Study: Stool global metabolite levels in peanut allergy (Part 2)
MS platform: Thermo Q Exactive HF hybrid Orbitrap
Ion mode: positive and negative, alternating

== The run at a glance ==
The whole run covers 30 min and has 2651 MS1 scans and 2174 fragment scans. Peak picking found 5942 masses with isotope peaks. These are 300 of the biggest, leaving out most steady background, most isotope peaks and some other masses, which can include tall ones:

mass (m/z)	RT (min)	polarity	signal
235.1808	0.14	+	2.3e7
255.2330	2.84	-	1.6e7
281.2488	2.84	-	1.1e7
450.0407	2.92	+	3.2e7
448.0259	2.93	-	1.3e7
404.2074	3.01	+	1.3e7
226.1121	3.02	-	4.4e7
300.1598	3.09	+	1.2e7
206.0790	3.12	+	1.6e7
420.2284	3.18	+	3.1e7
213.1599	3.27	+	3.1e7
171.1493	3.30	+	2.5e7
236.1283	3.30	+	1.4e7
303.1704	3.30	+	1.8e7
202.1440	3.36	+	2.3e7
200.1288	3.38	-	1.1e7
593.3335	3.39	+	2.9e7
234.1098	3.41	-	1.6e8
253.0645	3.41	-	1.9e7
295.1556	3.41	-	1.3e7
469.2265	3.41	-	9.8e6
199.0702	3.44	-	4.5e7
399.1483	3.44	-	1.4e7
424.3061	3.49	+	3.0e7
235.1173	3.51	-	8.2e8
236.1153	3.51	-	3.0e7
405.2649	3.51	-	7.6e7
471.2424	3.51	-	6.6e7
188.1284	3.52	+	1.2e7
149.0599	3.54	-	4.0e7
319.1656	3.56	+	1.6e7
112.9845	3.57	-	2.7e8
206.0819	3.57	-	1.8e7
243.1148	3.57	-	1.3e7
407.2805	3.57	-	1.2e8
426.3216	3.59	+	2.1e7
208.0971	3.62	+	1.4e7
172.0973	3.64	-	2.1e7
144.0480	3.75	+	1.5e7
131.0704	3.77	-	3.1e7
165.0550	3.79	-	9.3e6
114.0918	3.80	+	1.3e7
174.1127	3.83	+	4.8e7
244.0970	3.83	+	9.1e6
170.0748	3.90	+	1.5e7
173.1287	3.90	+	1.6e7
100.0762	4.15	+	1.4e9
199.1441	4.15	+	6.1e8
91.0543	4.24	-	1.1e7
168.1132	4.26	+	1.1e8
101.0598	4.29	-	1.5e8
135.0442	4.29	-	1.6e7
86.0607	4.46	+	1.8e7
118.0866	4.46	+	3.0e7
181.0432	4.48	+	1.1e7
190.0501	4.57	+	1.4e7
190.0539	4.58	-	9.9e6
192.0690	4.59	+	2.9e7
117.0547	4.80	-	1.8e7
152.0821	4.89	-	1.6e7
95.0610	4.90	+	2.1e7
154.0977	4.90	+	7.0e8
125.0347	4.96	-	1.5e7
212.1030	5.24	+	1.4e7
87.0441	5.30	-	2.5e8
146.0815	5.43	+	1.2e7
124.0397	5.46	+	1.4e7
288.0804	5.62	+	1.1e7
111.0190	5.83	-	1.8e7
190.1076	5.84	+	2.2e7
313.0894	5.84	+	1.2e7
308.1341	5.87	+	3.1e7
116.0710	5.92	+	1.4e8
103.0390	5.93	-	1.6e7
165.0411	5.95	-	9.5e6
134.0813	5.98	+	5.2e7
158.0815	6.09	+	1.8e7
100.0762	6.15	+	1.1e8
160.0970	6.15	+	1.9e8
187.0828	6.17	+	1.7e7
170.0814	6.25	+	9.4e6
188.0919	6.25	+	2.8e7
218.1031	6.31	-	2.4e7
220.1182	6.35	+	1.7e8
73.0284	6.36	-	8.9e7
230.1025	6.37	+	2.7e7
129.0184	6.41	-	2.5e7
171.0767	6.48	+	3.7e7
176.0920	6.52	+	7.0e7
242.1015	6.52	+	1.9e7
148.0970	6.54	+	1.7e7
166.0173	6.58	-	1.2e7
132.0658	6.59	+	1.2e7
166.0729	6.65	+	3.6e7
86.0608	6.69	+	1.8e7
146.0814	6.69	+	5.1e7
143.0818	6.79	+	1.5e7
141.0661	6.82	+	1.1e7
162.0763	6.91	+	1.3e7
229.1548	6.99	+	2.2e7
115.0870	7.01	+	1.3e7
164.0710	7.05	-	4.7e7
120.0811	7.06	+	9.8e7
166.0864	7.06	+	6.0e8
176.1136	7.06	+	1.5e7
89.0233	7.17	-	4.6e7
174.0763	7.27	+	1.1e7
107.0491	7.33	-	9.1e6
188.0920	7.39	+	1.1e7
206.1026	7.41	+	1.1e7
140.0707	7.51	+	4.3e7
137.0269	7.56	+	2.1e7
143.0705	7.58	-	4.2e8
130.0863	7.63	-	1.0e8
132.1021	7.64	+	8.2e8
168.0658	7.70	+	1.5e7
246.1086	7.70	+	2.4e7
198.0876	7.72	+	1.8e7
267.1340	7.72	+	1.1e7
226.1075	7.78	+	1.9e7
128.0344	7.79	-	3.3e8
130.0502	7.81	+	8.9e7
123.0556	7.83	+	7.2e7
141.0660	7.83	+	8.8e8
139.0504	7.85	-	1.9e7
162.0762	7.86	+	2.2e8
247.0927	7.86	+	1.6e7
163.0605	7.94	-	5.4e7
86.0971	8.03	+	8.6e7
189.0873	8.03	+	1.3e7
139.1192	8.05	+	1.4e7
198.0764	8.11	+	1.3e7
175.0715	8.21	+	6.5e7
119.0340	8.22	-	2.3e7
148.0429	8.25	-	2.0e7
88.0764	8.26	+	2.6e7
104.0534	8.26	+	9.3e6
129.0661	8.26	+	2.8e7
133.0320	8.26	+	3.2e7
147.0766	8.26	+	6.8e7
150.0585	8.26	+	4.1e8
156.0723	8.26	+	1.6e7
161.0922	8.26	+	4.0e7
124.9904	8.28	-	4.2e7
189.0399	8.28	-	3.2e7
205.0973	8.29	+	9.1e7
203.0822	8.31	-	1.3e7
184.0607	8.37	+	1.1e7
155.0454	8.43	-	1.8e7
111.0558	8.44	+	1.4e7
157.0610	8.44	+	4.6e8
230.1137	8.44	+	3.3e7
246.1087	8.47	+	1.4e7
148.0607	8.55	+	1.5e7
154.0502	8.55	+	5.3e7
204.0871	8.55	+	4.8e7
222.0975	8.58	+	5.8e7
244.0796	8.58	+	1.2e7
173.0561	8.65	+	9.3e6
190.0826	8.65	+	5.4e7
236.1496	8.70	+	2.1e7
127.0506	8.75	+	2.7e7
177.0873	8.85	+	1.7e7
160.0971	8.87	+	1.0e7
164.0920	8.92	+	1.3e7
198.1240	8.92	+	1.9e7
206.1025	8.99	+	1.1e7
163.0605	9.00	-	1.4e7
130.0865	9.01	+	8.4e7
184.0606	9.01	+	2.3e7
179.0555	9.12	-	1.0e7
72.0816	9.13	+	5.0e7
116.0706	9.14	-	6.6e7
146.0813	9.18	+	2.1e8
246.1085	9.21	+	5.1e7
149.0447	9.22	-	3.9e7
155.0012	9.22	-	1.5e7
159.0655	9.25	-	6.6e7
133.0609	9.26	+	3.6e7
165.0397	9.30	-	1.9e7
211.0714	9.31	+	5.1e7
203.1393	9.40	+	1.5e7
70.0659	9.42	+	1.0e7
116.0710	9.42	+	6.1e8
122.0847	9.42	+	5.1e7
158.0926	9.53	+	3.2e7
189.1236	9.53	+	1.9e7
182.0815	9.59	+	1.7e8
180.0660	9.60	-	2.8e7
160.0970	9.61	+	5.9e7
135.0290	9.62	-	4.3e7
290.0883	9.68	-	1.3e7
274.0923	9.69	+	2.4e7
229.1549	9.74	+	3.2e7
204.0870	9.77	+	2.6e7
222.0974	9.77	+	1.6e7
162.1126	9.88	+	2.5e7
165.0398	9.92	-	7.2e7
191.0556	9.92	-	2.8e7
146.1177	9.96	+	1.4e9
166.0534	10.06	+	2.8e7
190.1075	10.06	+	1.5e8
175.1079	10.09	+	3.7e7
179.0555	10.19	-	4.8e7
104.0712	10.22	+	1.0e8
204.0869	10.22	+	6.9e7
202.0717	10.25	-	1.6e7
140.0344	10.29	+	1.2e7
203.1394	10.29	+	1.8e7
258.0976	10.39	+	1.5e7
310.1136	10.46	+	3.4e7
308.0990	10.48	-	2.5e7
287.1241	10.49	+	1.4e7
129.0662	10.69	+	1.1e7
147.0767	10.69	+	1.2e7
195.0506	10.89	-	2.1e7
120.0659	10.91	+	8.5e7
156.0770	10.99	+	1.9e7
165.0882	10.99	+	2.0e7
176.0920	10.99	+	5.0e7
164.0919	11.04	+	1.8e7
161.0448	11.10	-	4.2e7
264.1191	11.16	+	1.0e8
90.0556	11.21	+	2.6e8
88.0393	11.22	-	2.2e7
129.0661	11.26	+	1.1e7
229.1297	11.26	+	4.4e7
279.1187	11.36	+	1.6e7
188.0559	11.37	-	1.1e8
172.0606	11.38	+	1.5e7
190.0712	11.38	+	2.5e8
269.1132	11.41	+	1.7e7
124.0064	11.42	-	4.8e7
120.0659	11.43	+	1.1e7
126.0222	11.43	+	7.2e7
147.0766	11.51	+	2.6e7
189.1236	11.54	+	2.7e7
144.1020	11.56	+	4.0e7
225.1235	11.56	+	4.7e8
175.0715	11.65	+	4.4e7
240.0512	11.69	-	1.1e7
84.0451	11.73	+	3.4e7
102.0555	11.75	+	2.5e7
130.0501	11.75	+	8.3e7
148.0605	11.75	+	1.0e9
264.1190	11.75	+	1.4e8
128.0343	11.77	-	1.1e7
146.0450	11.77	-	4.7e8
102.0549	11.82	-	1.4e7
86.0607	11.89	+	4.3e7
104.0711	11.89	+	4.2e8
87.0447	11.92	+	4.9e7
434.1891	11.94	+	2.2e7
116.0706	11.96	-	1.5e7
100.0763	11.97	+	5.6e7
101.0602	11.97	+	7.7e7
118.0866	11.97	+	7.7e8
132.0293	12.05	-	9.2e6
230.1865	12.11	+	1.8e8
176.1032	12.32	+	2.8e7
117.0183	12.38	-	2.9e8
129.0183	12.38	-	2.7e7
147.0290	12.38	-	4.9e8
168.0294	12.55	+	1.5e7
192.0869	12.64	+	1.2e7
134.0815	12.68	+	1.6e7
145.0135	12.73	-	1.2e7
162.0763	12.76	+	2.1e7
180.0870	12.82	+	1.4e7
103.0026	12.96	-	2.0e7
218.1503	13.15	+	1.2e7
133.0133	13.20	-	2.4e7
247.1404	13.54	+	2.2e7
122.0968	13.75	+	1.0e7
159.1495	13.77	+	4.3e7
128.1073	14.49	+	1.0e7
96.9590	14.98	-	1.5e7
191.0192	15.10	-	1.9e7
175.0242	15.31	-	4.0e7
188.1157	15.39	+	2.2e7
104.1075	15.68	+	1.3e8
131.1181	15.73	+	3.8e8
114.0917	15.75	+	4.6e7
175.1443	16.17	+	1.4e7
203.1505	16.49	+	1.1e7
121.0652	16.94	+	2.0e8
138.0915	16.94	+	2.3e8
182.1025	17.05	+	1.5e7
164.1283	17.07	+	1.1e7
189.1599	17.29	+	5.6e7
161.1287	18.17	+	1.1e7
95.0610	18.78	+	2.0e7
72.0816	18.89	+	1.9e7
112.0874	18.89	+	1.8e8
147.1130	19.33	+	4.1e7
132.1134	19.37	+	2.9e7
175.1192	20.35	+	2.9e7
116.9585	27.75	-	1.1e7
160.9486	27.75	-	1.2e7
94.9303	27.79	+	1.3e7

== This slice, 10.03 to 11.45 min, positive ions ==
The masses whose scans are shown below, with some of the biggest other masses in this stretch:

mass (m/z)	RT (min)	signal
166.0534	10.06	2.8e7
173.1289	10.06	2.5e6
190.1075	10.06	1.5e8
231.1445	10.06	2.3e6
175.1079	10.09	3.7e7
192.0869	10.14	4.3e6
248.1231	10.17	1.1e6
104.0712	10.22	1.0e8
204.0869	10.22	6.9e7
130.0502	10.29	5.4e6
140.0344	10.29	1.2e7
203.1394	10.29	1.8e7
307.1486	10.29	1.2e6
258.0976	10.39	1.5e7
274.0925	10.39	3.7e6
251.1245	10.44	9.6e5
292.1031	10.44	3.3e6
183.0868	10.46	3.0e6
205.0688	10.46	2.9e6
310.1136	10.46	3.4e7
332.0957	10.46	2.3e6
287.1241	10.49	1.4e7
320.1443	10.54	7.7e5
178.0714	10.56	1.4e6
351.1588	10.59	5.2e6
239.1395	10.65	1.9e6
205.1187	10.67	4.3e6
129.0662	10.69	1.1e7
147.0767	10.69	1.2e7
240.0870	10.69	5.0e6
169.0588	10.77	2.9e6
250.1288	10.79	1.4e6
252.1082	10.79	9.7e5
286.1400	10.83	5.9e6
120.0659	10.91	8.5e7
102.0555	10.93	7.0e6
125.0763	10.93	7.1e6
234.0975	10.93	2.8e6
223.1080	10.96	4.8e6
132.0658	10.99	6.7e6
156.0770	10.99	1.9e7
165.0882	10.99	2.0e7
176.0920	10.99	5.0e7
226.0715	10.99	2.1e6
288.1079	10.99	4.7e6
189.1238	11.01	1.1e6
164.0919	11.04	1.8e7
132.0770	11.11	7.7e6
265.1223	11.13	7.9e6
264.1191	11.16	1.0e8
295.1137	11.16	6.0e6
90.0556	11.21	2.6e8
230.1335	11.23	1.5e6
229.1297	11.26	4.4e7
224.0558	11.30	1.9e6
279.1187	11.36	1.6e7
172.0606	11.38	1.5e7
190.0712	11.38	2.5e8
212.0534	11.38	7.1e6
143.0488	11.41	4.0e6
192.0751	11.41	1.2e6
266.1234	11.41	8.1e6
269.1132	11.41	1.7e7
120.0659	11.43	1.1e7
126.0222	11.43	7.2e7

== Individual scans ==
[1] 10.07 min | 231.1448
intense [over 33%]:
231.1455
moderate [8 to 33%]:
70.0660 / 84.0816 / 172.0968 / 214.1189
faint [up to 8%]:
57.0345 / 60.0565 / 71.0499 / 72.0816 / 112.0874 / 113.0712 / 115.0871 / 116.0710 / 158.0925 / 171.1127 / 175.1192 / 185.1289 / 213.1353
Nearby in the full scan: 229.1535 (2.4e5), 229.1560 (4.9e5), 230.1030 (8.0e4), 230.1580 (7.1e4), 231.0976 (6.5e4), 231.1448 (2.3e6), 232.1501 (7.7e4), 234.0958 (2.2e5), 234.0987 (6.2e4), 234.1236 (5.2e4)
Ion C9H19N4O3+, likely [M+H]+ of C9H18N4O3; structure open. (p = 0.96). Likely class: Carboxylic acids and derivatives.
Peak formulas, by exact mass: 231.1455 = C9H19N4O3+ precursor; 214.1189 = C9H16N3O3+; 213.1353 = C9H17N4O2+; 175.1192 = C6H15N4O2+; 172.0968 = C8H14NO3+; 171.1127 = C8H15N2O2+; 158.0925 = C6H12N3O2+; 116.0710 = C5H10NO2+; 115.0871 = C5H11N2O+; 113.0712 = C5H9N2O+; 112.0874 = C5H10N3+; 84.0816 = C5H10N+; 72.0816 = C4H10N+; 71.0499 = C4H7O+; 70.0660 = C4H8N+; 57.0345 = C3H5O+

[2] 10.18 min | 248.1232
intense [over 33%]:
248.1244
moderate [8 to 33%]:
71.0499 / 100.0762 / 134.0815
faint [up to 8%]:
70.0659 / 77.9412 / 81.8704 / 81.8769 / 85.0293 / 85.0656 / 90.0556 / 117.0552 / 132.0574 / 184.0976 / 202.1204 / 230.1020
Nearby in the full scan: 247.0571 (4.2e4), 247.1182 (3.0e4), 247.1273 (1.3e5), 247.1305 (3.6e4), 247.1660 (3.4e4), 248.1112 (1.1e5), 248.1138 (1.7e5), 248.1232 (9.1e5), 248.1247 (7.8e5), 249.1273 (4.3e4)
Candidate ion formulas, none certain: C9H18N3O5+ 0.38. By mass alone: 134.0815 C5H12NO3+, 117.0552 C5H9O3+, 100.0762 C5H10NO+, 90.0556 C3H8NO2+, 71.0499 C4H7O+, 70.0659 C4H8N+. Commonly read as 70.0659 (proline immonium), though other structures fit. The spectrum may be mixed.

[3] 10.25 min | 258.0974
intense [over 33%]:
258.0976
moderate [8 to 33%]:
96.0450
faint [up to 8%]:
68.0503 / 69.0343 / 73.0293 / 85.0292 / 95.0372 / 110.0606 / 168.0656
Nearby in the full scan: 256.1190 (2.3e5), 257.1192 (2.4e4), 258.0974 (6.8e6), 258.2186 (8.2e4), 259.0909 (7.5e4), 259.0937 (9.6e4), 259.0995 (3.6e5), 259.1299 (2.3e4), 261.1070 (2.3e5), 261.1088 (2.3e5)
Best ion formula, uncertain: C11H16NO6+. This ion alone may not settle the call. (p = 0.76).
Peak formulas, by exact mass: 258.0976 = C11H16NO6+ precursor; 168.0656 = C8H10NO3+; 96.0450 = C5H6NO+

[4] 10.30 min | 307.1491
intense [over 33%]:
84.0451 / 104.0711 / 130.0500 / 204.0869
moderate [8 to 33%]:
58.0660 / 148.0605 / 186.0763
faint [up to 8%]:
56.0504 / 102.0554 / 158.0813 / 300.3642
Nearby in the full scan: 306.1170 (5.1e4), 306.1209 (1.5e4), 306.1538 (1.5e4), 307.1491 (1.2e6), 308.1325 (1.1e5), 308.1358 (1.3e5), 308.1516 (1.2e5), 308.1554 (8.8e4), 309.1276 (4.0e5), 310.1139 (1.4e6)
By mass alone: 130.0500 C5H8NO3+, 104.0711 C4H10NO2+, 102.0554 C4H8NO2+, 84.0451 C4H6NO+, 58.0660 C3H8N+. Commonly read as 84.0451 (glutamate or glutamine fragment), though other structures fit.

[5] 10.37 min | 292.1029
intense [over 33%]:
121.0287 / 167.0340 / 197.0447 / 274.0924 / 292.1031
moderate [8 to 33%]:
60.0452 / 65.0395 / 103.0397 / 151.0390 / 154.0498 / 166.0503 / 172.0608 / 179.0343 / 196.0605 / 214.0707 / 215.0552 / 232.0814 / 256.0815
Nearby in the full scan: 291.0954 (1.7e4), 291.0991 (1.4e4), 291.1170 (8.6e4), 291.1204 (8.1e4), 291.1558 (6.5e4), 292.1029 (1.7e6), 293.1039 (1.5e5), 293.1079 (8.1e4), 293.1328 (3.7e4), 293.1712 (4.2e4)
Composition C11H18NO8+; not identified further. (p = 1.00). Likely class: Organooxygen compounds.
Peak formulas, by exact mass: 292.1031 = C11H18NO8+ precursor; 274.0924 = C11H16NO7+; 256.0815 = C11H14NO6+; 232.0814 = C9H14NO6+; 215.0552 = C9H11O6+; 214.0707 = C9H12NO5+; 197.0447 = C9H9O5+; 196.0605 = C9H10NO4+; 179.0343 = C9H7O4+; 172.0608 = C7H10NO4+; 167.0340 = C8H7O4+; 166.0503 = C8H8NO3+; 154.0498 = C7H8NO3+; 151.0390 = C8H7O3+; 121.0287 = C7H5O2+; 103.0397 = C4H7O3+; 65.0395 = C5H5+; 60.0452 = C2H6NO+

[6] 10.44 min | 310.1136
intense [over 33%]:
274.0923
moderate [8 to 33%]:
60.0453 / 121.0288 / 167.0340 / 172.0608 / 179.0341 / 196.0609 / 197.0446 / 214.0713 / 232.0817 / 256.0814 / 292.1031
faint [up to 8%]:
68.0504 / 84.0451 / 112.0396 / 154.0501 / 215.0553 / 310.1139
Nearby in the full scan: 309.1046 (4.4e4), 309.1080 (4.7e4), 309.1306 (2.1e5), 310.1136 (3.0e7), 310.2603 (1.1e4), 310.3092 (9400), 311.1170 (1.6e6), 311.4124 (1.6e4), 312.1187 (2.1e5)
C11H19NO9, seen as [M+H]+. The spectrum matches N-acetylneuraminate, CC(=O)NC1C(O)CC(O)(C(=O)O)OC1C(O)C(O)CO (MSI level 2). Could also be Aceneuramic acid (CC(=O)NC(C(O)CC(=O)C(=O)O)C(O)C(O)C(O)CO). (Organooxygen compounds).
Peak formulas, by exact mass: 310.1139 = C11H20NO9+ precursor; 292.1031 = C11H18NO8+; 274.0923 = C11H16NO7+; 256.0814 = C11H14NO6+; 232.0817 = C9H14NO6+; 215.0553 = C9H11O6+; 214.0713 = C9H12NO5+; 197.0446 = C9H9O5+; 196.0609 = C9H10NO4+; 179.0341 = C9H7O4+; 172.0608 = C7H10NO4+; 167.0340 = C8H7O4+; 154.0501 = C7H8NO3+; 121.0288 = C7H5O2+; 112.0396 = C5H6NO2+; 84.0451 = C4H6NO+; 68.0504 = C4H6N+; 60.0453 = C2H6NO+

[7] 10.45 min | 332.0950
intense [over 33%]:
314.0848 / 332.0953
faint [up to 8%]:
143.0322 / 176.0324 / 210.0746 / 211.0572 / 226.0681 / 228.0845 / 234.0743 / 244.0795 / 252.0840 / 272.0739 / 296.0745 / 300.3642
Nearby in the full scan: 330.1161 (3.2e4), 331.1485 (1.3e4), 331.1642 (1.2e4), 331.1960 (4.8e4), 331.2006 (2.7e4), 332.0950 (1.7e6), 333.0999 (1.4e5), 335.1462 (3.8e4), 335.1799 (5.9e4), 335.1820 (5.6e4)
Appears at about the same time as scan 6, and together they fit one molecule, C11H19NO9, as [M+H]+ there and [M+Na]+ here. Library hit: N-acetylneuraminate; C11H19NO9; [M+Na]+; CC(=O)NC1C(O)CC(O)(C(=O)O)OC1C(O)C(O)CO. Belongs to Organic oxygen compounds > Organooxygen compounds.
Peak formulas, by exact mass: 332.0953 = C11H19NNaO9+ precursor; 314.0848 = C11H17NNaO8+; 272.0739 = C9H15NNaO7+; 252.0840 = C10H15NNaO5+; 244.0795 = C8H15NNaO6+; 228.0845 = C8H15NNaO5+; 226.0681 = C8H13NNaO5+; 211.0572 = C8H12NaO5+; 210.0746 = C8H13NNaO4+; 143.0322 = C4H8NaO4+

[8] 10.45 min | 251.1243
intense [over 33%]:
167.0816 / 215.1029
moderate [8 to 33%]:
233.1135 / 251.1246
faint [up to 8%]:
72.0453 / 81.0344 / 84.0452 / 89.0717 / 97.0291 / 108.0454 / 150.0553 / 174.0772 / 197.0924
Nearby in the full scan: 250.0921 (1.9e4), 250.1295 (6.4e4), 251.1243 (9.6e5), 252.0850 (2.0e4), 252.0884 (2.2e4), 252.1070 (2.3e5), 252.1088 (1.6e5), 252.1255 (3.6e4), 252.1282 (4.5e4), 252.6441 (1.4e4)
Ion C9H19N2O6+, likely [M+H]+ of C9H18N2O6; structure open. (p = 0.98).
Peak formulas, by exact mass: 251.1246 = C9H19N2O6+ precursor; 233.1135 = C9H17N2O5+; 215.1029 = C9H15N2O4+; 197.0924 = C9H13N2O3+; 167.0816 = C8H11N2O2+; 150.0553 = C8H8NO2+; 108.0454 = C6H6NO+; 97.0291 = C5H5O2+; 89.0717 = C3H9N2O+; 72.0453 = C3H6NO+
Chance of each structure for C9H18N2O6 [M+H]+: NC(=O)CCNCC(=O)C(O)C(O)C(O)CO (in silico) 11%; NCCC(=O)NCC(=O)C(O)C(O)C(O)CO 4%; none of these 85%

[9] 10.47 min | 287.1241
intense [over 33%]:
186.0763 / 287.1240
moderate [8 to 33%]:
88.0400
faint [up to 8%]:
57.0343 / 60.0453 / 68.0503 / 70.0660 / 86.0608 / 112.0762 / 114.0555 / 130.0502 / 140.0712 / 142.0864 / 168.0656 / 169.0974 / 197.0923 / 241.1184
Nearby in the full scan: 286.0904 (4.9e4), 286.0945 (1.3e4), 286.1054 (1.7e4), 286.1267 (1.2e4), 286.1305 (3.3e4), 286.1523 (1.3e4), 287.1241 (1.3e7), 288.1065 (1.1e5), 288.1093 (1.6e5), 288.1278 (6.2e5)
Composition C12H19N2O6+; not identified further. (p = 1.00). Likely class: Carboxylic acids and derivatives.
Peak formulas, by exact mass: 287.1240 = C12H19N2O6+ precursor; 197.0923 = C9H13N2O3+; 186.0763 = C8H12NO4+; 130.0502 = C5H8NO3+; 114.0555 = C5H8NO2+; 112.0762 = C6H10NO+; 88.0400 = C3H6NO2+; 60.0453 = C2H6NO+

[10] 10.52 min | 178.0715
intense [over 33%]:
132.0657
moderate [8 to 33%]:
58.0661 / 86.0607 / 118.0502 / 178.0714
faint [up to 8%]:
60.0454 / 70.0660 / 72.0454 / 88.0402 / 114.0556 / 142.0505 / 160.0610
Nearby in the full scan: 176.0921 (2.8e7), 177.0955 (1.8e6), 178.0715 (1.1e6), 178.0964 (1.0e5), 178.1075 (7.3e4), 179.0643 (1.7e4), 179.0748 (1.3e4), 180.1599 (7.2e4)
Ion C6H12NO5+, likely [M+H]+ of C6H11NO5; structure open. (p = 0.97). Likely class: Carboxylic acids and derivatives.
Peak formulas, by exact mass: 178.0714 = C6H12NO5+ precursor; 160.0610 = C6H10NO4+; 132.0657 = C5H10NO3+; 118.0502 = C4H8NO3+; 114.0556 = C5H8NO2+; 88.0402 = C3H6NO2+; 86.0607 = C4H8NO+; 72.0454 = C3H6NO+; 58.0661 = C3H8N+
Chance of each structure for C6H11NO5 [M+H]+: 2-(carboxymethylamino)-3-hydroxybutanoic acid, CC(O)C(NCC(=O)O)C(=O)O 35%; CNC(CC(O)C(=O)O)C(=O)O (in silico) 6%; none of these 59%

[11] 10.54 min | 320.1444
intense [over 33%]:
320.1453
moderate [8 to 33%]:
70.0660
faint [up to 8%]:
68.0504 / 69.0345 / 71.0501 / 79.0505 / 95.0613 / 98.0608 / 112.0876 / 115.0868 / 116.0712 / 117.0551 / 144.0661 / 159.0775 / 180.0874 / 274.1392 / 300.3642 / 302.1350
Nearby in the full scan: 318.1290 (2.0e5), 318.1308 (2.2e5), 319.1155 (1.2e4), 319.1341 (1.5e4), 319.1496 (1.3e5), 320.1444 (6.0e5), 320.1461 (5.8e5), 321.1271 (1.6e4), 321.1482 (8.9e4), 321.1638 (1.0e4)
Ion C12H22N3O7+, likely [M+H]+ of C12H21N3O7; structure open. (p = 0.79) Likely class: Carboxylic acids and derivatives. The spectrum may be mixed.
Peak formulas, by exact mass: 320.1453 = C12H22N3O7+ precursor; 302.1350 = C12H20N3O6+; 274.1392 = C11H20N3O5+; 180.0874 = C6H14NO5+; 159.0775 = C6H11N2O3+; 144.0661 = C6H10NO3+; 117.0551 = C5H9O3+; 116.0712 = C5H10NO2+; 115.0868 = C5H11N2O+; 112.0876 = C5H10N3+; 98.0608 = C5H8NO+; 95.0613 = C5H7N2+; 71.0501 = C4H7O+; 70.0660 = C4H8N+; 69.0345 = C4H5O+; 68.0504 = C4H6N+

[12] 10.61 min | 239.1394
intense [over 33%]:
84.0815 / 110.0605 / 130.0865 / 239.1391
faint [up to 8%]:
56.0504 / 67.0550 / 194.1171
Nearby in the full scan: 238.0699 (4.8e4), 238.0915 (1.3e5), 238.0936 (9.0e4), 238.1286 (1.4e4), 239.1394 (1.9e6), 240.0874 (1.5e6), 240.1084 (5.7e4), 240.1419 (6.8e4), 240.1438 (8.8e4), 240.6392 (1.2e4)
Ion C12H19N2O3+, likely [M+H]+ of C12H18N2O3; structure open. (p = 0.95).
Peak formulas, by exact mass: 239.1391 = C12H19N2O3+ precursor; 194.1171 = C11H16NO2+; 130.0865 = C6H12NO2+; 110.0605 = C6H8NO+; 84.0815 = C5H10N+; 67.0550 = C5H7+; 56.0504 = C3H6N+
Chance of each structure for C12H18N2O3 [M+H]+: 2-amino-6-(2-methyl-4-oxopyridin-1-yl)hexanoic acid, Cc1cc(=O)ccn1CCCCC(N)C(=O)O 8%; NC(CCCCNc1ccc(O)cc1)C(=O)O (in silico) 3%; none of these 89%

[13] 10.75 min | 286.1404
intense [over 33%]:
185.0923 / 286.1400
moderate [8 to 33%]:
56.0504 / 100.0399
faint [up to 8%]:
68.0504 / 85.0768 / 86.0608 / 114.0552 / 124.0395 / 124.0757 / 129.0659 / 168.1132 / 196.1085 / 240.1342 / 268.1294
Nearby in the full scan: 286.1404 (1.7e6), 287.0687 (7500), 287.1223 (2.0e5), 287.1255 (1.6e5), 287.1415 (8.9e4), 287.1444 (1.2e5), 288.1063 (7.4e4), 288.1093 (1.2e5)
Composition C12H20N3O5+; not identified further. (p = 0.99). Likely class: Carboxylic acids and derivatives.
Peak formulas, by exact mass: 286.1400 = C12H20N3O5+ precursor; 196.1085 = C9H14N3O2+; 185.0923 = C8H13N2O3+; 129.0659 = C5H9N2O2+; 124.0757 = C7H10NO+; 114.0552 = C5H8NO2+; 100.0399 = C4H6NO2+; 86.0608 = C4H8NO+; 68.0504 = C4H6N+; 56.0504 = C3H6N+

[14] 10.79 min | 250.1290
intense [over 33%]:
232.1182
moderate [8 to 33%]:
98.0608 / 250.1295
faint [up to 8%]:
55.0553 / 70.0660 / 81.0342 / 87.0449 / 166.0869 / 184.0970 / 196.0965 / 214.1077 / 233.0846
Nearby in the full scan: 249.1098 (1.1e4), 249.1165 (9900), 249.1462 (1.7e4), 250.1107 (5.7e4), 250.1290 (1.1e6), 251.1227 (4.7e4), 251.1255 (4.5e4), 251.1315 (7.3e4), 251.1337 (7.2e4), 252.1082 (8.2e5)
Ion C10H20NO6+, likely [M+H]+ of C10H19NO6; structure open. (p = 0.94).
Peak formulas, by exact mass: 250.1295 = C10H20NO6+ precursor; 232.1182 = C10H18NO5+; 214.1077 = C10H16NO4+; 196.0965 = C10H14NO3+; 98.0608 = C5H8NO+; 87.0449 = C4H7O2+; 81.0342 = C5H5O+
Chance of each structure for C10H19NO6 [M+H]+: O=C(O)CCCCNCC1(O)OCC(O)C1O 22%; O=C(O)CCCCNCC(=O)C(O)C(O)CO (in silico) 7%; none of these 71%

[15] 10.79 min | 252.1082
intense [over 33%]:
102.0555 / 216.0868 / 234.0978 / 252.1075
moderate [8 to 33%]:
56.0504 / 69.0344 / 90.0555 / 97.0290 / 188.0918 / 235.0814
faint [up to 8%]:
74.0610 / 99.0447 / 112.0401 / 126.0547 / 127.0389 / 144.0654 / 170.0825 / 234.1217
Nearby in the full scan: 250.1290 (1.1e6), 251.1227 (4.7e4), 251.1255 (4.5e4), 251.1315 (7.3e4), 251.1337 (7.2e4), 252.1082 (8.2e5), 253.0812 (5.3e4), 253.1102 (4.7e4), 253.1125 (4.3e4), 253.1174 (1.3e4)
Ion C9H18NO7+, likely [M+H]+ of C9H17NO7; structure open. (p = 0.96). Likely class: Carboxylic acids and derivatives.
Peak formulas, by exact mass: 252.1075 = C9H18NO7+ precursor; 235.0814 = C9H15O7+; 234.0978 = C9H16NO6+; 216.0868 = C9H14NO5+; 188.0918 = C8H14NO4+; 126.0547 = C6H8NO2+; 102.0555 = C4H8NO2+; 97.0290 = C5H5O2+; 90.0555 = C3H8NO2+; 74.0610 = C3H8NO+; 69.0344 = C4H5O+; 56.0504 = C3H6N+
Chance of each structure for C9H17NO7 [M+H]+: N-(1-Deoxy-1-fructosyl)alanine, CC(NCC1(O)OC(CO)C(O)C1O)C(=O)O 21%; N-(1-deoxy-fructopyranos-1-yl)-alanine betaine, CC(NCC1(O)OCC(O)C(O)C1O)C(=O)O 16%; CC(NC(C=O)C(O)C(O)C(O)CO)C(=O)O 14%; CC(NCC(=O)C(O)C(O)C(O)CO)C(=O)O 4%; none of these 45%

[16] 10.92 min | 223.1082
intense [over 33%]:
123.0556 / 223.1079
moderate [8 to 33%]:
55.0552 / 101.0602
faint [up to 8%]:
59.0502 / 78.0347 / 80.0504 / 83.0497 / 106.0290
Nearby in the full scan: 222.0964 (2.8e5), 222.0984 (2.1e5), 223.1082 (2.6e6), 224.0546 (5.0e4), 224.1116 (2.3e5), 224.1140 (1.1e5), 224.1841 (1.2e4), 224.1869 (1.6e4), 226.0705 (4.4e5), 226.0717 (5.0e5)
Tentatively 5-(3-carbamoylpyridin-1-ium-1-yl)pentanoic acid, NC(=O)c1ccc[n+](CCCCC(=O)O)c1 (C11H15N2O3, [M]+). (p = 0.52).
Peak formulas, by exact mass: 223.1079 = C11H15N2O3+ precursor; 123.0556 = C6H7N2O+; 106.0290 = C6H4NO+; 101.0602 = C5H9O2+; 83.0497 = C5H7O+; 80.0504 = C5H6N+; 78.0347 = C5H4N+; 59.0502 = C3H7O+; 55.0552 = C4H7+
Chance of each structure for C11H15N2O3 [M]+: 5-(3-carbamoylpyridin-1-ium-1-yl)pentanoic acid, NC(=O)c1ccc[n+](CCCCC(=O)O)c1 52%; 5-(4-carbamoylpyridin-1-ium-1-yl)pentanoic acid, NC(=O)c1cc[n+](CCCCC(=O)O)cc1 12%; none of these 36%

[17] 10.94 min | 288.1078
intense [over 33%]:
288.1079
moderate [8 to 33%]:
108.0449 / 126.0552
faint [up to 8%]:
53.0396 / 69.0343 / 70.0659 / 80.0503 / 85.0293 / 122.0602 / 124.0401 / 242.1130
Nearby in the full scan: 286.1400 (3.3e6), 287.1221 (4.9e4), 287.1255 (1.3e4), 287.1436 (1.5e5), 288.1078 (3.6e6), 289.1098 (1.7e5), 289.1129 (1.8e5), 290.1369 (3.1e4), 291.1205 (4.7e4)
Composition C12H18NO7+; not identified further. (p = 1.00).
Peak formulas, by exact mass: 288.1079 = C12H18NO7+ precursor; 126.0552 = C6H8NO2+; 122.0602 = C7H8NO+; 108.0449 = C6H6NO+; 80.0503 = C5H6N+; 69.0343 = C4H5O+; 53.0396 = C4H5+

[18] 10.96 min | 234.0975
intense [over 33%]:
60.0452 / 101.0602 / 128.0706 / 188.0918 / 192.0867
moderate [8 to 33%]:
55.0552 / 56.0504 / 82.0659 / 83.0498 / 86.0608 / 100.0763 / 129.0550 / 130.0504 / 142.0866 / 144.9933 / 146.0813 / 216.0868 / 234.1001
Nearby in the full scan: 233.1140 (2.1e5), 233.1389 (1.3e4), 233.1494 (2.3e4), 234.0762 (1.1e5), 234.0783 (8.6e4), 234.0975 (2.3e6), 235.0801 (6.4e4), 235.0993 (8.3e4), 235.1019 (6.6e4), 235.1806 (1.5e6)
Ion C9H16NO6+, likely [M+H]+ of C9H15NO6; structure open. (p = 0.96).
Peak formulas, by exact mass: 234.1001 = C9H16NO6+ precursor; 216.0868 = C9H14NO5+; 192.0867 = C7H14NO5+; 188.0918 = C8H14NO4+; 146.0813 = C6H12NO3+; 142.0866 = C7H12NO2+; 130.0504 = C5H8NO3+; 129.0550 = C6H9O3+; 128.0706 = C6H10NO2+; 101.0602 = C5H9O2+; 100.0763 = C5H10NO+; 86.0608 = C4H8NO+; 83.0498 = C5H7O+; 82.0659 = C5H8N+; 60.0452 = C2H6NO+; 56.0504 = C3H6N+; 55.0552 = C4H7+
Chance of each structure for C9H15NO6 [M+H]+: CC(=O)NC(CCCC(O)C(=O)O)C(=O)O (in silico) 10%; CC(CC(=O)O)CC(=O)NC(CO)C(=O)O (in silico) 4%; 6-[[(1S)-1-carboxy-2-hydroxyethyl]amino]-6-oxohexanoic acid, O=C(O)CCCCC(=O)NC(CO)C(=O)O (in silico) 4%; none of these 82%

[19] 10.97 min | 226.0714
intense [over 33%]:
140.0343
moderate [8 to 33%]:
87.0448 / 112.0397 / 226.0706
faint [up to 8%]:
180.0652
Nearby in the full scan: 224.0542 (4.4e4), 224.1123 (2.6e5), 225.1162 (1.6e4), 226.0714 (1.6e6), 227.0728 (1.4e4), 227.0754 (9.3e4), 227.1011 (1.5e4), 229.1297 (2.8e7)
Ion C10H12NO5+, likely [M+H]+ of C10H11NO5; structure open. (p = 0.98). Likely class: Pyridines and derivatives.
Peak formulas, by exact mass: 226.0706 = C10H12NO5+ precursor; 140.0343 = C6H6NO3+; 112.0397 = C5H6NO2+; 87.0448 = C4H7O2+
Chance of each structure for C10H11NO5 [M+H]+: O=C(O)CCCOC(=O)c1cccnc1O (in silico) 14%; none of these 86%

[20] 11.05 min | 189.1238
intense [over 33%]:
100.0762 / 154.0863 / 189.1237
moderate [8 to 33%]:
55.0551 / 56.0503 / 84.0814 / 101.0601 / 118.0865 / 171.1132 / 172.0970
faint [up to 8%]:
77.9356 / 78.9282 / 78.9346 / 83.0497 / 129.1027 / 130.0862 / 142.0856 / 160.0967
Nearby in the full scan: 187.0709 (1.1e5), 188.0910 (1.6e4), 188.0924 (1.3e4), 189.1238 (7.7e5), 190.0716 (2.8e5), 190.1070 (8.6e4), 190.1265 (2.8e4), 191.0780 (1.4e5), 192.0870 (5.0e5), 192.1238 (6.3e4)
Ion C8H17N2O3+, likely [M+H]+ of C8H16N2O3; structure open. (p = 0.83).
Peak formulas, by exact mass: 189.1237 = C8H17N2O3+ precursor; 172.0970 = C8H14NO3+; 171.1132 = C8H15N2O2+; 160.0967 = C7H14NO3+; 154.0863 = C8H12NO2+; 142.0856 = C7H12NO2+; 130.0862 = C6H12NO2+; 129.1027 = C6H13N2O+; 118.0865 = C5H12NO2+; 101.0601 = C5H9O2+; 100.0762 = C5H10NO+; 84.0814 = C5H10N+; 83.0497 = C5H7O+; 56.0503 = C3H6N+; 55.0551 = C4H7+

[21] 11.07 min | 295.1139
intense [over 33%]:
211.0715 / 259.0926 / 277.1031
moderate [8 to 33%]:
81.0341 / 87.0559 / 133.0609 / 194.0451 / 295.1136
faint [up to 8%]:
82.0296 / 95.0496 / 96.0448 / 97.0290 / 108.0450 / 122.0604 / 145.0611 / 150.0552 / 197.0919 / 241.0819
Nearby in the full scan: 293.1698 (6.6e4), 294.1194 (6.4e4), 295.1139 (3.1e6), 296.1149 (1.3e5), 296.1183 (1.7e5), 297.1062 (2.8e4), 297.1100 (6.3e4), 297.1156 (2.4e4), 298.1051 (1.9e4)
Ion C10H19N2O8+, likely [M+H]+ of C10H18N2O8; structure open. (p = 0.98). Likely class: Carboxylic acids and derivatives.
Peak formulas, by exact mass: 295.1136 = C10H19N2O8+ precursor; 277.1031 = C10H17N2O7+; 259.0926 = C10H15N2O6+; 241.0819 = C10H13N2O5+; 211.0715 = C9H11N2O4+; 197.0919 = C9H13N2O3+; 194.0451 = C9H8NO4+; 150.0552 = C8H8NO2+; 133.0609 = C4H9N2O3+; 122.0604 = C7H8NO+; 108.0450 = C6H6NO+; 97.0290 = C5H5O2+; 96.0448 = C5H6NO+; 95.0496 = C6H7O+; 87.0559 = C3H7N2O+; 82.0296 = C4H4NO+; 81.0341 = C5H5O+
Chance of each structure for C10H18N2O8 [M+H]+: Fructose-asparagine, NC(=O)CC(NCC(=O)C(O)C(O)C(O)CO)C(=O)O 25%; NC(=O)CC(NCC1(O)OCC(O)C(O)C1O)C(=O)O 4%; NC(=O)CC(NC(C=O)C(O)C(O)C(O)CO)C(=O)O (in silico) 4%; none of these 67%

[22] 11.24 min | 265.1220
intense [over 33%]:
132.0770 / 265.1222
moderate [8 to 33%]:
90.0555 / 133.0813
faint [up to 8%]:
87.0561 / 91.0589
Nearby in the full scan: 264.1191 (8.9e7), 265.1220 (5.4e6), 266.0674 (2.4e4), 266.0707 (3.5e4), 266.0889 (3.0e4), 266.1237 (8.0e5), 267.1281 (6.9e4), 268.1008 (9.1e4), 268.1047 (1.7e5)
Best ion formula, uncertain: C9H18N3O6+. What was isolated is the M+1 isotope of that ion. (p = 0.66)

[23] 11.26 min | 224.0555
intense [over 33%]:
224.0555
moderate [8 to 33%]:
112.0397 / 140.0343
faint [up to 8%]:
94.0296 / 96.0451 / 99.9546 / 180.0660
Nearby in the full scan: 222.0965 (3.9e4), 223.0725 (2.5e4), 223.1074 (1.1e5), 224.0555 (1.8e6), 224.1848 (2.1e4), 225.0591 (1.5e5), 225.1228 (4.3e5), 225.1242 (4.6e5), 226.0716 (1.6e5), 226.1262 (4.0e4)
Best formula C10H9NO5 as [M+H]+; not identified further.
Peak formulas, by exact mass: 224.0555 = C10H10NO5+ precursor; 180.0660 = C9H10NO3+; 140.0343 = C6H6NO3+; 112.0397 = C5H6NO2+; 96.0451 = C5H6NO+; 94.0296 = C5H4NO+

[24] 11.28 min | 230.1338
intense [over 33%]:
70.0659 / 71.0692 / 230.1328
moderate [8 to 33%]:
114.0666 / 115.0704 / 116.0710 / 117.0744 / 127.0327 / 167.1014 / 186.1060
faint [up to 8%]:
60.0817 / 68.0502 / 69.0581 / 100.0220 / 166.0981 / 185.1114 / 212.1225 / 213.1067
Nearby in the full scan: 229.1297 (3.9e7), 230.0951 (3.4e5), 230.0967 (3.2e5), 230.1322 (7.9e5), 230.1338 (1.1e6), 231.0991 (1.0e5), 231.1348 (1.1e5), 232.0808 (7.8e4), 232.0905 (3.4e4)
Composition C9H17N4O3+; not identified further. What was isolated is the M+1 isotope of that ion. The spectrum may be mixed.

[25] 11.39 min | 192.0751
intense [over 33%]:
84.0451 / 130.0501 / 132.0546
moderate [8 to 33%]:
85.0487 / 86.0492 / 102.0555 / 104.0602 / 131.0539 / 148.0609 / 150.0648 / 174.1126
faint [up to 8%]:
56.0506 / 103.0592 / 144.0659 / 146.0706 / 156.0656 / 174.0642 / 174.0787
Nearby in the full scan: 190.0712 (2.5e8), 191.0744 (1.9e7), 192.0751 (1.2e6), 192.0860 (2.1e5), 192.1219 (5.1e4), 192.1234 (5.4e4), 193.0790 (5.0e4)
Neutral losses: C2H2O to 150.0648, C2H4O2 to 132.0546. By mass alone: 130.0501 C5H8NO3+, 102.0555 C4H8NO2+, 84.0451 C4H6NO+. Commonly read as 84.0451 (glutamate or glutamine fragment), though other structures fit.

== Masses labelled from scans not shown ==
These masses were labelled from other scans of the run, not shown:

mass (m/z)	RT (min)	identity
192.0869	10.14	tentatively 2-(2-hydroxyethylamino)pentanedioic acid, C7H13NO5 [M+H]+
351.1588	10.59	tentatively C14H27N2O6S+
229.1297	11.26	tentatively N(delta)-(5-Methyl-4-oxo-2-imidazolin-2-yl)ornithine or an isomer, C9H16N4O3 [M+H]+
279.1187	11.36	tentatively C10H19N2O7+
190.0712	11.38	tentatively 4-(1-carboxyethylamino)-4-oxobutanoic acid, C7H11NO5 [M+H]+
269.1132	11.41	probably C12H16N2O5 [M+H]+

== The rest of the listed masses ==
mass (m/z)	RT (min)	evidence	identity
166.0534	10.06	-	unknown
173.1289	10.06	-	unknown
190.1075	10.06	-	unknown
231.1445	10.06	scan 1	probably C9H18N4O3 [M+H]+
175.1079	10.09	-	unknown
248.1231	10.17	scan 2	unknown
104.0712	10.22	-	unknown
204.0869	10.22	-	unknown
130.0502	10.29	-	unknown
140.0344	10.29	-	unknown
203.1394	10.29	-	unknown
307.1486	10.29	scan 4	unknown
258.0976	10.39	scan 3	tentatively C11H16NO6+
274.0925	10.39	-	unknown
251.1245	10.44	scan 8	probably C9H18N2O6 [M+H]+
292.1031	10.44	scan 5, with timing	probably [M+H-H2O]+ of the molecule that gives 310.1136 (putatively N-acetylneuraminate or an isomer)
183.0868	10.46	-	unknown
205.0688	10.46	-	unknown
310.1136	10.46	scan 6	putatively N-acetylneuraminate or an isomer, C11H19NO9 [M+H]+
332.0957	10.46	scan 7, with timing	probably [M+Na]+ of the molecule that gives 310.1136 (putatively N-acetylneuraminate or an isomer)
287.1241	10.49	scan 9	C12H19N2O6+
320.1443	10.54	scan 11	probably C12H21N3O7 [M+H]+ (the spectrum may be mixed)
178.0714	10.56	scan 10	probably C6H11NO5 [M+H]+
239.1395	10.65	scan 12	probably C12H18N2O3 [M+H]+
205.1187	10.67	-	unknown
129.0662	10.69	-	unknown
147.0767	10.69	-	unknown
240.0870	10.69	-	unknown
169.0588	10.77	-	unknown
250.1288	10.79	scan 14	probably C10H19NO6 [M+H]+
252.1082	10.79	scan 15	probably C9H17NO7 [M+H]+
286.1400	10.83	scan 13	C12H20N3O5+
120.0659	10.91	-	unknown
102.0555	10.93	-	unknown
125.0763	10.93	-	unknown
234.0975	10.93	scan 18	probably C9H15NO6 [M+H]+
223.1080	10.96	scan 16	tentatively 5-(3-carbamoylpyridin-1-ium-1-yl)pentanoic acid, C11H15N2O3 [M]+
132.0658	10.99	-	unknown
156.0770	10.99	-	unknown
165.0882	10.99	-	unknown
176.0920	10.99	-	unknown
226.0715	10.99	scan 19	probably C10H11NO5 [M+H]+
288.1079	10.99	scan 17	C12H18NO7+
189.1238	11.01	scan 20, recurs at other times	probably C8H16N2O3 [M+H]+ (perhaps background, or a peak's tail)
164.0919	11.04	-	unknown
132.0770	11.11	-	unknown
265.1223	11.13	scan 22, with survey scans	probably an isotope peak of 264.1191
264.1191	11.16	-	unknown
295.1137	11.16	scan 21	probably C10H18N2O8 [M+H]+
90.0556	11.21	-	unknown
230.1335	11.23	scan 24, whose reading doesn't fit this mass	unknown
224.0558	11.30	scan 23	probably C10H9NO5 [M+H]+
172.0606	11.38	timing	probably [M+H-H2O]+ of the molecule that gives 190.0712 (tentatively 4-(1-carboxyethylamino)-4-oxobutanoic acid)
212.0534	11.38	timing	probably [M+Na]+ of the molecule that gives 190.0712 (tentatively 4-(1-carboxyethylamino)-4-oxobutanoic acid)
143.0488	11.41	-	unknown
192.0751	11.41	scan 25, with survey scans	probably an isotope peak of 190.0712
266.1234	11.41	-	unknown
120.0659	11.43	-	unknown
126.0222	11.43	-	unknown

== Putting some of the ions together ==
- At 10.46 min, 3 masses probably come from one molecule, putatively N-acetylneuraminate or an isomer (C11H19NO9): 310.1136 [M+H]+, 332.0957 [M+Na]+ and 292.1031 [M+H-H2O]+.
- At 11.38 min, 3 masses probably come from one molecule, tentatively 4-(1-carboxyethylamino)-4-oxobutanoic acid (C7H11NO5): 190.0712 [M+H]+, 212.0534 [M+Na]+ and 172.0606 [M+H-H2O]+.